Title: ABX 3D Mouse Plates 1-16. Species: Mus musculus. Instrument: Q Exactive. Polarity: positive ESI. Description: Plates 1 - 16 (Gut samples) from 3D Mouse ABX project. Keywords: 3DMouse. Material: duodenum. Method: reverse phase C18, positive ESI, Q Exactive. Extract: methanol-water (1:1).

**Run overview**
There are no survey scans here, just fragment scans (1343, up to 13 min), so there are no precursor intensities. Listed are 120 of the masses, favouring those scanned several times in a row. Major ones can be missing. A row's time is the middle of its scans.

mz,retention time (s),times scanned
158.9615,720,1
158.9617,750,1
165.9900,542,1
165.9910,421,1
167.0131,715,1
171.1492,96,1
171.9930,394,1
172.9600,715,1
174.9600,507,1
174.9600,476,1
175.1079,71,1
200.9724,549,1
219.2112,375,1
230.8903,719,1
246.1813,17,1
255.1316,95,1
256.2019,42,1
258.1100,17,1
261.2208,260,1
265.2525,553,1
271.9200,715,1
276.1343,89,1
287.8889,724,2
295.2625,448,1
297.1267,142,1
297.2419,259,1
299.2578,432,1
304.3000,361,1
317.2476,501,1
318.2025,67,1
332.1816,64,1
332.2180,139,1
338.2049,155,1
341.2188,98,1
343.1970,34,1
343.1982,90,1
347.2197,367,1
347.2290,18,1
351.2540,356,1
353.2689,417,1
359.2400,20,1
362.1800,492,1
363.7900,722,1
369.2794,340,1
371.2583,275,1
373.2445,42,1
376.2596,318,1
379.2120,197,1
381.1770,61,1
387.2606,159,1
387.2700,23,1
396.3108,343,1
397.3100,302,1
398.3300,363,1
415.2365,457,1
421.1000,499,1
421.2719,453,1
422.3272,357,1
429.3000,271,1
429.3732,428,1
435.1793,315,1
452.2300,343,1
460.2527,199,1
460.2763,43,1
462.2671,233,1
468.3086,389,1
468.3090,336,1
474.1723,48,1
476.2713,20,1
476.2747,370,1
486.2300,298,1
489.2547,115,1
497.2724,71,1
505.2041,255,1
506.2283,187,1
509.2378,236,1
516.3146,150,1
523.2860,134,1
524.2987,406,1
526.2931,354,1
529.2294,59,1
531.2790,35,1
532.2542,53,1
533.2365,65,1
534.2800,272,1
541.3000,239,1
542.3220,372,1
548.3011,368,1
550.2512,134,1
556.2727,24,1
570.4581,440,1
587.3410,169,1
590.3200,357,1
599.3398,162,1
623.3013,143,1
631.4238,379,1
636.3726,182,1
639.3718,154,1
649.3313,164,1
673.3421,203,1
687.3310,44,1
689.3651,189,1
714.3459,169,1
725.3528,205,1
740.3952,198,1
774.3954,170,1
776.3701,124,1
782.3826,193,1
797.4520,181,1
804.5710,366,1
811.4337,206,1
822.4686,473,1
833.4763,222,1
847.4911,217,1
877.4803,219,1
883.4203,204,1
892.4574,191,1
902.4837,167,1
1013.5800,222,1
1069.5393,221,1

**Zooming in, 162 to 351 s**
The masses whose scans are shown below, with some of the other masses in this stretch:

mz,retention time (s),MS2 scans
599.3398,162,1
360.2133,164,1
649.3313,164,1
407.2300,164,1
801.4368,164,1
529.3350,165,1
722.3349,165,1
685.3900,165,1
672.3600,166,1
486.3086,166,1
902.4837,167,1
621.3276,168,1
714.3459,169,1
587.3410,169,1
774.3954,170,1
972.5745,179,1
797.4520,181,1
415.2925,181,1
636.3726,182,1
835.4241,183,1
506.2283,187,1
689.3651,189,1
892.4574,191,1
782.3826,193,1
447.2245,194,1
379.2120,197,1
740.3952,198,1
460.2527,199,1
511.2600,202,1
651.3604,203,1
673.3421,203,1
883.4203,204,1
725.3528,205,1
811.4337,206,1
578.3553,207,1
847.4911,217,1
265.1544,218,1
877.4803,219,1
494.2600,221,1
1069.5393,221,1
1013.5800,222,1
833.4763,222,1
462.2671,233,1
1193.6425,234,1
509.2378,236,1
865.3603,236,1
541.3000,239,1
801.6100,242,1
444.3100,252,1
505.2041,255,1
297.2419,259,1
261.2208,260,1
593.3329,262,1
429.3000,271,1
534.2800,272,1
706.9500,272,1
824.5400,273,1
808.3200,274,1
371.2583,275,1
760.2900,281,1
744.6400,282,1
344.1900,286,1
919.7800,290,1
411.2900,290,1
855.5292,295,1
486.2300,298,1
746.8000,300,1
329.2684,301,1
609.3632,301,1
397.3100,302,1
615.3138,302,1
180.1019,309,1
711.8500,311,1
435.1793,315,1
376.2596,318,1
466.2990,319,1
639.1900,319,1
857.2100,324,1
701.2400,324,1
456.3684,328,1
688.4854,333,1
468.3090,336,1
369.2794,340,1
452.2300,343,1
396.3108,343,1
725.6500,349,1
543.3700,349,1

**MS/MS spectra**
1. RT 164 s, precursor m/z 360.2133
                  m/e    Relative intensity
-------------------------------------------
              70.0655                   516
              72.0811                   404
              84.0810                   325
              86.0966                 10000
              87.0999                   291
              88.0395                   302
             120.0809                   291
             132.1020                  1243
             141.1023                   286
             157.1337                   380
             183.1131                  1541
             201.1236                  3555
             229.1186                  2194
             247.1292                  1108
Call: Assigned product ions: 247.1292 C10H19N2O5+, 229.1186 C10H17N2O4+, 201.1236 C9H17N2O3+, 183.1131 C9H15N2O2+, 132.1020 C6H14NO2+, 86.0966 C5H12N+. Ion C16H30N3O6+, likely [M+H]+ of C16H29N3O6; structure open. Estimated probability 1.00.
Structure candidates for C16H29N3O6 [M+H]+, most likely first:
  Ile-Asp-Ile, CCC(C)C(N)C(=O)NC(CC(=O)O)C(=O)NC(C(=O)O)C(C)CC: 13%
  Leu-Asp-Ile, CCC(C)C(NC(=O)C(CC(=O)O)NC(=O)C(N)CC(C)C)C(=O)O: 8%
  Ile-Asp-Leu, CCC(C)C(N)C(=O)NC(CC(=O)O)C(=O)NC(CC(C)C)C(=O)O: 6%
  Leu-Asp-Leu, CC(C)CC(N)C(=O)NC(CC(=O)O)C(=O)NC(CC(C)C)C(=O)O: 6%
  none of these: 67%

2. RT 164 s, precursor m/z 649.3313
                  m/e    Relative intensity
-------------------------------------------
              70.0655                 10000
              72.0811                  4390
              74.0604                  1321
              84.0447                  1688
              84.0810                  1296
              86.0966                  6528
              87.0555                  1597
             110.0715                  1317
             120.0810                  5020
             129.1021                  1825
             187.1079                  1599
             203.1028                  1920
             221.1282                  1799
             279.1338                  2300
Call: Ion C29H45N8O9+, likely [M+H]+ of C29H44N8O9; structure open. A better scan would help confirm this. Estimated probability 0.78.

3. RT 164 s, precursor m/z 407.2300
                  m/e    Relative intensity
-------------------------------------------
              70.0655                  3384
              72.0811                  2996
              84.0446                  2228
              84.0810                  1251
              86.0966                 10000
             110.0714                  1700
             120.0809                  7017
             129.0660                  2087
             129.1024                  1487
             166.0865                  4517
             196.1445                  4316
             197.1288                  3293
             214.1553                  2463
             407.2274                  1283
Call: Assigned ions: 120.0809 C8H10N+, 86.0966 C5H12N+. Tentatively Gln-Ile-Phe, CCC(C)C(NC(=O)C(N)CCC(N)=O)C(=O)NC(Cc1ccccc1)C(=O)O or a related isomer (C20H30N4O5, [M+H]+). Estimated probability 0.52. Likely class: Polypeptides.
Structure candidates for C20H30N4O5 [M+H]+, most likely first:
  Gln-Ile-Phe, CCC(C)C(NC(=O)C(N)CCC(N)=O)C(=O)NC(Cc1ccccc1)C(=O)O: 26%
  Gln-Leu-Phe, CC(C)CC(NC(=O)C(N)CCC(N)=O)C(=O)NC(Cc1ccccc1)C(=O)O: 8%
  none of these: 66%

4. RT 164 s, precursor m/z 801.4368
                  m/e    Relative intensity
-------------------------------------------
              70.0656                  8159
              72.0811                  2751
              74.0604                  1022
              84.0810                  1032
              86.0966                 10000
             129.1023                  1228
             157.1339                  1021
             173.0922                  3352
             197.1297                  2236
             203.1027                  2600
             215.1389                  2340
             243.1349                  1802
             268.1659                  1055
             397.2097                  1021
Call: Small ions: 173.0922 C7H13N2O3+, 86.0966 C5H12N+, 84.0810 C5H10N+, 72.0811 C4H10N+, 70.0656 C4H8N+. Often a marker: 86.0966 (leucine or isoleucine immonium), 70.0656 (proline immonium); isomers are possible. Formula: undetermined. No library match.

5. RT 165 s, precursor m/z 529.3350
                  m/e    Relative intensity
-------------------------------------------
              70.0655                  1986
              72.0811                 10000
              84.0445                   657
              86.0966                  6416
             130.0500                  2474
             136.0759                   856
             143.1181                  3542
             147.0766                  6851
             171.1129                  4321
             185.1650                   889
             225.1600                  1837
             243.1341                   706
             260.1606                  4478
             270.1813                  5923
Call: Fragments: 147.0766 C5H11N2O3+, 86.0966 C5H12N+, 72.0811 C4H10N+. Ion C24H45N6O7+, likely [M+H]+ of C24H44N6O7; structure open. Estimated probability 0.89.

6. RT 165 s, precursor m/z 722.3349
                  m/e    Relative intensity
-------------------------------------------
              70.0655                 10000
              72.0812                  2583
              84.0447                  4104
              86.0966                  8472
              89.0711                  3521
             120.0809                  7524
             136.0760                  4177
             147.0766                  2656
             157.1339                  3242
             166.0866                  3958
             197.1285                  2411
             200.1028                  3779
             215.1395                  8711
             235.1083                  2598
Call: Fragments: 215.1395 C10H19N2O3+, 120.0809 C8H10N+, 86.0966 C5H12N+, 70.0655 C4H8N+. Ion C32H48N7O12+, likely [M+H]+ of C32H47N7O12; structure open. Estimated probability 0.82.

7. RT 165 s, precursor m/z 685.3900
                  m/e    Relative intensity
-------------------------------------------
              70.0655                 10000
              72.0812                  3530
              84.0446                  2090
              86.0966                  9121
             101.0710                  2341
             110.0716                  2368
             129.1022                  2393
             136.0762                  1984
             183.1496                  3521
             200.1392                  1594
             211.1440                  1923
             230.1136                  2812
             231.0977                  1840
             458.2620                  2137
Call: Assigned ions: 86.0966 C5H12N+, 70.0655 C4H8N+. Tentative composition C30H53N8O10+. Estimated probability 0.70.

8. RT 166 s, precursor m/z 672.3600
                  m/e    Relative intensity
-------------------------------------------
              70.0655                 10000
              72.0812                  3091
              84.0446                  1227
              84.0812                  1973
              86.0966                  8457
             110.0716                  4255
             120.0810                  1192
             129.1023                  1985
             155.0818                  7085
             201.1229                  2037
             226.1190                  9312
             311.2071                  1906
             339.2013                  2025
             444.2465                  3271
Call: Peaks explained: 226.1190 C10H16N3O3+, 70.0655 C4H8N+. Tentative composition C29H50N7O11+. Estimated probability 0.62.

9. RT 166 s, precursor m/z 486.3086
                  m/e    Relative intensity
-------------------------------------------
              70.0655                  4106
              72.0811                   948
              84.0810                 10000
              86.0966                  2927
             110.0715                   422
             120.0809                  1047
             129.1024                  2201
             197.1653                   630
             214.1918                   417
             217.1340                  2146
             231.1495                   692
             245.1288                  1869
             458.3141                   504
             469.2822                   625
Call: Fragments: 245.1288 C14H17N2O2+, 217.1340 C13H17N2O+, 120.0809 C8H10N+, 86.0966 C5H12N+, 84.0810 C5H10N+, 70.0655 C4H8N+. Ion C26H40N5O4+, likely [M+H]+ of C26H39N5O4; structure open. Estimated probability 0.80.
Structure candidates for C26H39N5O4 [M+H]+, most likely first:
  CC(C)CC1NC(=O)C(CCCCN)NC(=O)C(Cc2ccccc2)NC(=O)C2CCCN2C1=O (in silico): 8%
  CCC(C)C1NC(=O)C(CCCCN)NC(=O)C(Cc2ccccc2)NC(=O)C2CCCN2C1=O (in silico): 6%
  none of these: 86%

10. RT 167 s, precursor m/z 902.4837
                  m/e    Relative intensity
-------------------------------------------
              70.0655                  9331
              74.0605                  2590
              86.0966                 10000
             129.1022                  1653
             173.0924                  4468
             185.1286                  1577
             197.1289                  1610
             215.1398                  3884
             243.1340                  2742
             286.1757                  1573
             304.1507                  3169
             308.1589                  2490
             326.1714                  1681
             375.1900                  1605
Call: Assigned ions: 173.0924 C7H13N2O3+, 86.0966 C5H12N+, 70.0655 C4H8N+. Tentative composition C39H68N9O15+. Estimated probability 0.66.

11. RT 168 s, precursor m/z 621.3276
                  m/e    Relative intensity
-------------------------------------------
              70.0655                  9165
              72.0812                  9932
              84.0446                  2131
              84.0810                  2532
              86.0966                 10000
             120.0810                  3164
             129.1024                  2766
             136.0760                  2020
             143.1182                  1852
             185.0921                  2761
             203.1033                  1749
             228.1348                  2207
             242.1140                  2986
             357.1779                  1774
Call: Ion C26H49N6O9S+, likely [M+H]+ of C26H48N6O9S; structure open. A better scan would help confirm this. Estimated probability 0.90.

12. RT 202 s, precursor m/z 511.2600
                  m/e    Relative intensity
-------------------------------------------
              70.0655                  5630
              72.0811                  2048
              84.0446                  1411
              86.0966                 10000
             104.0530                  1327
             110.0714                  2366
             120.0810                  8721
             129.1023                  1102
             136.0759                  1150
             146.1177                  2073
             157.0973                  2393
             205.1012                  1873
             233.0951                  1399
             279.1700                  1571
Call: Peaks explained: 120.0810 C8H10N+, 86.0966 C5H12N+. Ion C24H39N4O6S+, likely [M+H]+ of C24H38N4O6S; structure open. Estimated probability 0.93.

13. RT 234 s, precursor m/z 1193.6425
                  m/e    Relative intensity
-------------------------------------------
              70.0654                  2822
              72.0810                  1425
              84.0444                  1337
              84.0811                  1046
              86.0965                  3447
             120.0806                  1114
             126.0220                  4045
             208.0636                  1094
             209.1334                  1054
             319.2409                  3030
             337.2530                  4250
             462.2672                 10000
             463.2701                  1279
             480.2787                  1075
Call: Small ions: 120.0806 C8H10N+, 86.0965 C5H12N+, 84.0444 C4H6NO+, 72.0810 C4H10N+, 70.0654 C4H8N+. Often a marker: 86.0965 (leucine or isoleucine immonium), 70.0654 (proline immonium); isomers are possible. Formula: undetermined. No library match.

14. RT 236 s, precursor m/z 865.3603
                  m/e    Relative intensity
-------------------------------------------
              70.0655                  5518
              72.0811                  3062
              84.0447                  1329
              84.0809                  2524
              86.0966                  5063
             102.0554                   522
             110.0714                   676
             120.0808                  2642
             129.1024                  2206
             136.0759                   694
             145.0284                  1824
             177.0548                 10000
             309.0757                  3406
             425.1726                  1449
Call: Small ions: 120.0808 C8H10N+, 86.0966 C5H12N+, 84.0809 C5H10N+, 72.0811 C4H10N+, 70.0655 C4H8N+. Often a marker: 120.0808 (phenylalanine immonium), 86.0966 (leucine or isoleucine immonium), 84.0809 (lysine or pipecolate immonium); isomers are possible. Formula: undetermined. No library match.

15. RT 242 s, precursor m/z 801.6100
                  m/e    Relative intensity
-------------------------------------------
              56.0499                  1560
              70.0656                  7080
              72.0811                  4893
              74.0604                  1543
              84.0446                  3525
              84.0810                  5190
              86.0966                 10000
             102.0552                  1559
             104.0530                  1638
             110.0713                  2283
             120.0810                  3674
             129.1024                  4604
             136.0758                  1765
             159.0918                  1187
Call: Small ions: 120.0810 C8H10N+, 86.0966 C5H12N+, 84.0810 C5H10N+, 72.0811 C4H10N+, 70.0656 C4H8N+. Often a marker: 120.0810 (phenylalanine immonium), 86.0966 (leucine or isoleucine immonium), 84.0810 (lysine or pipecolate immonium); isomers are possible. Formula: undetermined. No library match.

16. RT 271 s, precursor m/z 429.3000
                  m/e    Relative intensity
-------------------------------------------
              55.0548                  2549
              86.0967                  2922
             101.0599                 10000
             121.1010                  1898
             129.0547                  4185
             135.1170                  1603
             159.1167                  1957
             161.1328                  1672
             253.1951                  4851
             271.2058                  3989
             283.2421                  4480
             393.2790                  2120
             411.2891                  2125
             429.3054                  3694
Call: Assigned product ions: 253.1951 C19H25+, 101.0599 C5H9O2+. Formula only (level 4): ion C27H41O4+; adduct uncertain.

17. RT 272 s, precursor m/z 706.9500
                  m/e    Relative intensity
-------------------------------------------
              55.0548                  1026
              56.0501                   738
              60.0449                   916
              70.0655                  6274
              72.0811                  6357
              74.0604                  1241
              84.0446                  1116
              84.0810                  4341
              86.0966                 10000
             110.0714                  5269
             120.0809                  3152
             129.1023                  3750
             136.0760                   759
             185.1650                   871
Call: Small ions: 110.0714 C5H8N3+, 86.0966 C5H12N+, 84.0810 C5H10N+, 72.0811 C4H10N+, 70.0655 C4H8N+. Often a marker: 110.0714 (histidine immonium), 86.0966 (leucine or isoleucine immonium), 84.0810 (lysine or pipecolate immonium); isomers are possible. Formula: undetermined. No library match.

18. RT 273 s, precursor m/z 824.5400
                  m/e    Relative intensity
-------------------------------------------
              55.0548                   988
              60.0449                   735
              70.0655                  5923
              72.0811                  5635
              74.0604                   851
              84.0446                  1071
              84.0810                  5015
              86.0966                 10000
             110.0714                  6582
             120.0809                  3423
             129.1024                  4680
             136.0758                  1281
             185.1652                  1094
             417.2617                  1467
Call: Small ions: 110.0714 C5H8N3+, 86.0966 C5H12N+, 84.0810 C5H10N+, 72.0811 C4H10N+, 70.0655 C4H8N+. Often a marker: 110.0714 (histidine immonium), 86.0966 (leucine or isoleucine immonium), 84.0810 (lysine or pipecolate immonium); isomers are possible. Formula: undetermined. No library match.

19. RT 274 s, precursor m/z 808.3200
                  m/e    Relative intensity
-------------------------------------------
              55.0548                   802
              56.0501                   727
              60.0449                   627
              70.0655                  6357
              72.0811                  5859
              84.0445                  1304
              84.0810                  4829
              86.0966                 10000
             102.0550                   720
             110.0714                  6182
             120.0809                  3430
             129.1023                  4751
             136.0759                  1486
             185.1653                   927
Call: Small ions: 110.0714 C5H8N3+, 86.0966 C5H12N+, 84.0810 C5H10N+, 72.0811 C4H10N+, 70.0655 C4H8N+. Often a marker: 110.0714 (histidine immonium), 86.0966 (leucine or isoleucine immonium), 84.0810 (lysine or pipecolate immonium); isomers are possible. Formula: undetermined. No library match.

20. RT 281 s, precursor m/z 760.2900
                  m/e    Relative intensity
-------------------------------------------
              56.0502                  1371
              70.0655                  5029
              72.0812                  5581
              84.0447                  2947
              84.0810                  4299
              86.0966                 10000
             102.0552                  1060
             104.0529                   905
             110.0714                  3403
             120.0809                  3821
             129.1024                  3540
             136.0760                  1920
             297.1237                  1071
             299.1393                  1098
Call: Small ions: 120.0809 C8H10N+, 86.0966 C5H12N+, 84.0810 C5H10N+, 72.0812 C4H10N+, 70.0655 C4H8N+. Often a marker: 120.0809 (phenylalanine immonium), 86.0966 (leucine or isoleucine immonium), 84.0810 (lysine or pipecolate immonium); isomers are possible. Formula: undetermined. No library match.

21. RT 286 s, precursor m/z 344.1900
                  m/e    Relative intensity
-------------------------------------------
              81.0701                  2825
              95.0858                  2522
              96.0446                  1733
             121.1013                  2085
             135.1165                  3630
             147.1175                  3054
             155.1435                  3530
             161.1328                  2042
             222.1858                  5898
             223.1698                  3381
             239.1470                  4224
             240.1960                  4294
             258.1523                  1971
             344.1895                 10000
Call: Assigned product ions: 240.1960 C14H26NO2+, 239.1470 C14H23OS+, 223.1698 C14H23O2+, 222.1858 C14H24NO+, 155.1435 C10H19O+, 135.1165 C10H15+. The ion is C17H30NO4S+. Estimated probability 0.91.

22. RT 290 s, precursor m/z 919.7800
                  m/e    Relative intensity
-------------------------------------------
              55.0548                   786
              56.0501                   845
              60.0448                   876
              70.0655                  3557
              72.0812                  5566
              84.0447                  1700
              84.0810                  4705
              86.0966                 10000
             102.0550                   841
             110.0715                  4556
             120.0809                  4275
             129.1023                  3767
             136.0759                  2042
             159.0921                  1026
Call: Small ions: 120.0809 C8H10N+, 110.0715 C5H8N3+, 86.0966 C5H12N+, 84.0810 C5H10N+, 72.0812 C4H10N+. Often a marker: 120.0809 (phenylalanine immonium), 110.0715 (histidine immonium), 86.0966 (leucine or isoleucine immonium); isomers are possible. Formula: undetermined. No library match.

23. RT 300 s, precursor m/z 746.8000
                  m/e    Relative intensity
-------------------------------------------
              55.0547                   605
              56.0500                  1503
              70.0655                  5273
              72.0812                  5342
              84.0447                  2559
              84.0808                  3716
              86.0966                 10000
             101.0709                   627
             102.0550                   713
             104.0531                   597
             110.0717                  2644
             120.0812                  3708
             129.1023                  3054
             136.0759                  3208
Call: Small ions: 120.0812 C8H10N+, 86.0966 C5H12N+, 84.0808 C5H10N+, 72.0812 C4H10N+, 70.0655 C4H8N+. Often a marker: 120.0812 (phenylalanine immonium), 86.0966 (leucine or isoleucine immonium), 84.0808 (lysine or pipecolate immonium); isomers are possible. Formula: undetermined. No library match.

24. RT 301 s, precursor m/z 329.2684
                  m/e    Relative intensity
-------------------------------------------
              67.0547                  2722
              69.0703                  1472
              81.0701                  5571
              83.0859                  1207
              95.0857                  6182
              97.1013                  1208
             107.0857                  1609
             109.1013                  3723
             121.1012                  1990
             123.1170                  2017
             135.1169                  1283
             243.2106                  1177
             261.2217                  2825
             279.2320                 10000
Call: Assigned ions: 279.2320 C18H31O2+, 95.0857 C7H11+, 81.0701 C6H9+. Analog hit: FA 18:1;O methyl ester | [M+H-H2O]+ | delta +34.0055 | +H2O2. That gives C19H37O4+. The scaffold is a hypothesis.

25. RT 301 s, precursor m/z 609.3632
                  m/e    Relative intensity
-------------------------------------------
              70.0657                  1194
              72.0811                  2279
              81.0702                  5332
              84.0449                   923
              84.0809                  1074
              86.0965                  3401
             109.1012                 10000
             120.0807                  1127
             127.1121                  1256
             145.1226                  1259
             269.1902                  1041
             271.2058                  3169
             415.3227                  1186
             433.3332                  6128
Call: Losses from the precursor: C6H8O6 to 433.3332. Small ions: 145.1226 C8H17O2+, 109.1012 C8H13+, 86.0965 C5H12N+, 81.0702 C6H9+, 72.0811 C4H10N+. Often a marker: 86.0965 (leucine or isoleucine immonium); isomers are possible. Formula: undetermined. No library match.

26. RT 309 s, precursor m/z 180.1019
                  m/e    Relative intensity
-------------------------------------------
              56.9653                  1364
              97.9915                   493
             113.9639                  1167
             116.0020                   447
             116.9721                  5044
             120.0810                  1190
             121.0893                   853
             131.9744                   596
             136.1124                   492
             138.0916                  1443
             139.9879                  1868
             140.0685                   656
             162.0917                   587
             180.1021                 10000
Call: Losses from the precursor: H2O to 162.0917, C2H2O to 138.0916, C2H4O2 to 120.0810. The ion is C10H14NO2+. A better scan would help confirm this.

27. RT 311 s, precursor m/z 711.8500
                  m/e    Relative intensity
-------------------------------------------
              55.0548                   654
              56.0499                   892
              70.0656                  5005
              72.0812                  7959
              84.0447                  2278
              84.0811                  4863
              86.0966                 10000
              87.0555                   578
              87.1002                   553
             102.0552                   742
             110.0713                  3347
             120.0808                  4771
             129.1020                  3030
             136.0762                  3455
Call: Candidate ion formulas, none certain: C15H16BrKNO20S2+, score 0.60. Top candidate: [M+K]+ of C15H16BrNO20S2. Under C15H16BrKNO20S2+: fragment formulas: 86.0966 C5H12N+, 84.0811 C5H10N+, 72.0812 C4H10N+, 70.0656 C4H8N+. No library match.

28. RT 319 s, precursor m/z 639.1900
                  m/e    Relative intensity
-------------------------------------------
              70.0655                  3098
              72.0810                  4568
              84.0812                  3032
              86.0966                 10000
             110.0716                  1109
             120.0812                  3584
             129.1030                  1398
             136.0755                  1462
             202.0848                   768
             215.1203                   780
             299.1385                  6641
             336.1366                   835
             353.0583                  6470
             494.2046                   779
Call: Small ions: 120.0812 C8H10N+, 86.0966 C5H12N+, 84.0812 C5H10N+, 72.0810 C4H10N+, 70.0655 C4H8N+. Often a marker: 120.0812 (phenylalanine immonium), 86.0966 (leucine or isoleucine immonium), 84.0812 (lysine or pipecolate immonium); isomers are possible. Formula: undetermined. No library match.

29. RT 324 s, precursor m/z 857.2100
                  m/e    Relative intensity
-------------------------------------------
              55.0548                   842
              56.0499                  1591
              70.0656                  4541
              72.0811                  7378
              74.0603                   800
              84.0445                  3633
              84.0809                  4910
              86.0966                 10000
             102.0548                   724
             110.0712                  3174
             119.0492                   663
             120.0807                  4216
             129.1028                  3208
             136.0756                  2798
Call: Small ions: 120.0807 C8H10N+, 86.0966 C5H12N+, 84.0809 C5H10N+, 72.0811 C4H10N+, 70.0656 C4H8N+. Often a marker: 120.0807 (phenylalanine immonium), 86.0966 (leucine or isoleucine immonium), 84.0809 (lysine or pipecolate immonium); isomers are possible. Formula: undetermined. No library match.

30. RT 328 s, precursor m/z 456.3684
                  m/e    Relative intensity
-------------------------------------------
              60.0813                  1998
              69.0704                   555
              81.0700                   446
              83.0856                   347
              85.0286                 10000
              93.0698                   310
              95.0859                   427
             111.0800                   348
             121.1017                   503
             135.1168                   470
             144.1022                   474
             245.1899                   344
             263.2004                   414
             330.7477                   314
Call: Assigned product ions: 85.0286 C4H5O2+, 60.0813 C3H10N+. Fragments are those of a acylcarnitine. Mass fits CAR 19:1;O, C26H49NO5, as [M+H]+.

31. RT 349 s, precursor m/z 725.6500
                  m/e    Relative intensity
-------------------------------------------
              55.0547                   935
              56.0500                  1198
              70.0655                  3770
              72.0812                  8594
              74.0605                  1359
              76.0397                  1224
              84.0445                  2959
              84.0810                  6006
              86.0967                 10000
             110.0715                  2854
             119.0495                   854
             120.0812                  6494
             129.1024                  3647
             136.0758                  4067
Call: Small ions: 136.0758 C8H10NO+, 120.0812 C8H10N+, 86.0967 C5H12N+, 84.0810 C5H10N+, 72.0812 C4H10N+. Often a marker: 136.0758 (tyrosine immonium), 120.0812 (phenylalanine immonium), 86.0967 (leucine or isoleucine immonium); isomers are possible. Formula: undetermined. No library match.

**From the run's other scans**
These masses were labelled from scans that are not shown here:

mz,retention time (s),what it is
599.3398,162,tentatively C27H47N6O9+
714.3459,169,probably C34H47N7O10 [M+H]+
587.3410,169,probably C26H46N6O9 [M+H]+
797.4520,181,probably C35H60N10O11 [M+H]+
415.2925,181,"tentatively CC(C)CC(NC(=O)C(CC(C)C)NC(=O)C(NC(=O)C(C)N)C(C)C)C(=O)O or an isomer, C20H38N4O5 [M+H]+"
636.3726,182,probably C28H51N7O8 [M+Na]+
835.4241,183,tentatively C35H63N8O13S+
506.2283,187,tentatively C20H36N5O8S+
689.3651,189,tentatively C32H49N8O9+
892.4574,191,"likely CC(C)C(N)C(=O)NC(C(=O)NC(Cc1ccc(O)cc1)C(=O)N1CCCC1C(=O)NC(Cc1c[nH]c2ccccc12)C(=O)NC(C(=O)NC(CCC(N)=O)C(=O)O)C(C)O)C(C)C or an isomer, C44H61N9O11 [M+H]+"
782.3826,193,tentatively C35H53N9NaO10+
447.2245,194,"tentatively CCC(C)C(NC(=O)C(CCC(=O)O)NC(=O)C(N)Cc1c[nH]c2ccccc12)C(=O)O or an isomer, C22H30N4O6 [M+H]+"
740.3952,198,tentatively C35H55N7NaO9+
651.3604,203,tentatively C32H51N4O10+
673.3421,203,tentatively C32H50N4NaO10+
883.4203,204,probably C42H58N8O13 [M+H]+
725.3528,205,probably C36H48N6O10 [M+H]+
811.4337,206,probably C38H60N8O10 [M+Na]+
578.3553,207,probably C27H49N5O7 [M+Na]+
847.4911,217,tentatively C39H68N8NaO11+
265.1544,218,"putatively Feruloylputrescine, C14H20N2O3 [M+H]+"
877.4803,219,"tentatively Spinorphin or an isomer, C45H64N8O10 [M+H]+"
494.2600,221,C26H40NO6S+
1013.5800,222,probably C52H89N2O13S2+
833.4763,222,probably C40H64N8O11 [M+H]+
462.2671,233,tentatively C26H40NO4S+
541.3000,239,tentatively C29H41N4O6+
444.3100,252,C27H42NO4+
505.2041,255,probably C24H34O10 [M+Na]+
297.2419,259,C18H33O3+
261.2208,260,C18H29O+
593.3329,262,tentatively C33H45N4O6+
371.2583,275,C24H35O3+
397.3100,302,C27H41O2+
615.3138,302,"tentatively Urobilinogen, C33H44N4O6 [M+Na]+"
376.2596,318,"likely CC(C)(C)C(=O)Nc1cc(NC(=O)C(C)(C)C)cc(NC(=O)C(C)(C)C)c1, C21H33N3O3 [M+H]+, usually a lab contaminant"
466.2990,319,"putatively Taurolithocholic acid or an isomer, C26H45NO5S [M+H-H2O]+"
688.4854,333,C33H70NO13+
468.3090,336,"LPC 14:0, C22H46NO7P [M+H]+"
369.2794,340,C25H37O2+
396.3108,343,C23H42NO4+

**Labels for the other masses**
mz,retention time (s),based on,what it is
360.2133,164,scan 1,probably C16H29N3O6 [M+H]+
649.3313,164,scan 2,probably C29H44N8O9 [M+H]+
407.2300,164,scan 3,"tentatively Gln-Ile-Phe or an isomer, C20H30N4O5 [M+H]+"
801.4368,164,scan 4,unknown
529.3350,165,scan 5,probably C24H44N6O7 [M+H]+
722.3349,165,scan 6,probably C32H47N7O12 [M+H]+
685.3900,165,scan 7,tentatively C30H53N8O10+
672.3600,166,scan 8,tentatively C29H50N7O11+
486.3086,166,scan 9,probably C26H39N5O4 [M+H]+
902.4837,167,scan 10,tentatively C39H68N9O15+
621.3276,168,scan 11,probably C26H48N6O9S [M+H]+
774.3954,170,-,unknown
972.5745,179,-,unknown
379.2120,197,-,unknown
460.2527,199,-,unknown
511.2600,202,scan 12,probably C24H38N4O6S [M+H]+
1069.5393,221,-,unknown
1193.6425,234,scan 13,unknown
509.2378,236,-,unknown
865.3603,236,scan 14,unknown
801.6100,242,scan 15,unknown
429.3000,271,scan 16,C27H41O4+
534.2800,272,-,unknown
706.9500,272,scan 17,unknown
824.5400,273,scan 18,unknown
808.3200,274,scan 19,unknown
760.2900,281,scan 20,unknown
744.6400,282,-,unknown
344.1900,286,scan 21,C17H30NO4S+
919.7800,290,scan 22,unknown
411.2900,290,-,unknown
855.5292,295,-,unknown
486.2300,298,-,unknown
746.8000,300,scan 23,unknown
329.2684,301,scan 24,C19H37O4+
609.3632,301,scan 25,unknown
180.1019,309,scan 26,probably C10H14NO2+
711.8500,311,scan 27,unknown
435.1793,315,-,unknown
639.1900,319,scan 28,unknown
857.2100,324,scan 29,unknown
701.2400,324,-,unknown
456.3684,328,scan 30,"CAR 19:1;O, C26H49NO5 [M+H]+"
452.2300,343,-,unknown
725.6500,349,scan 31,unknown
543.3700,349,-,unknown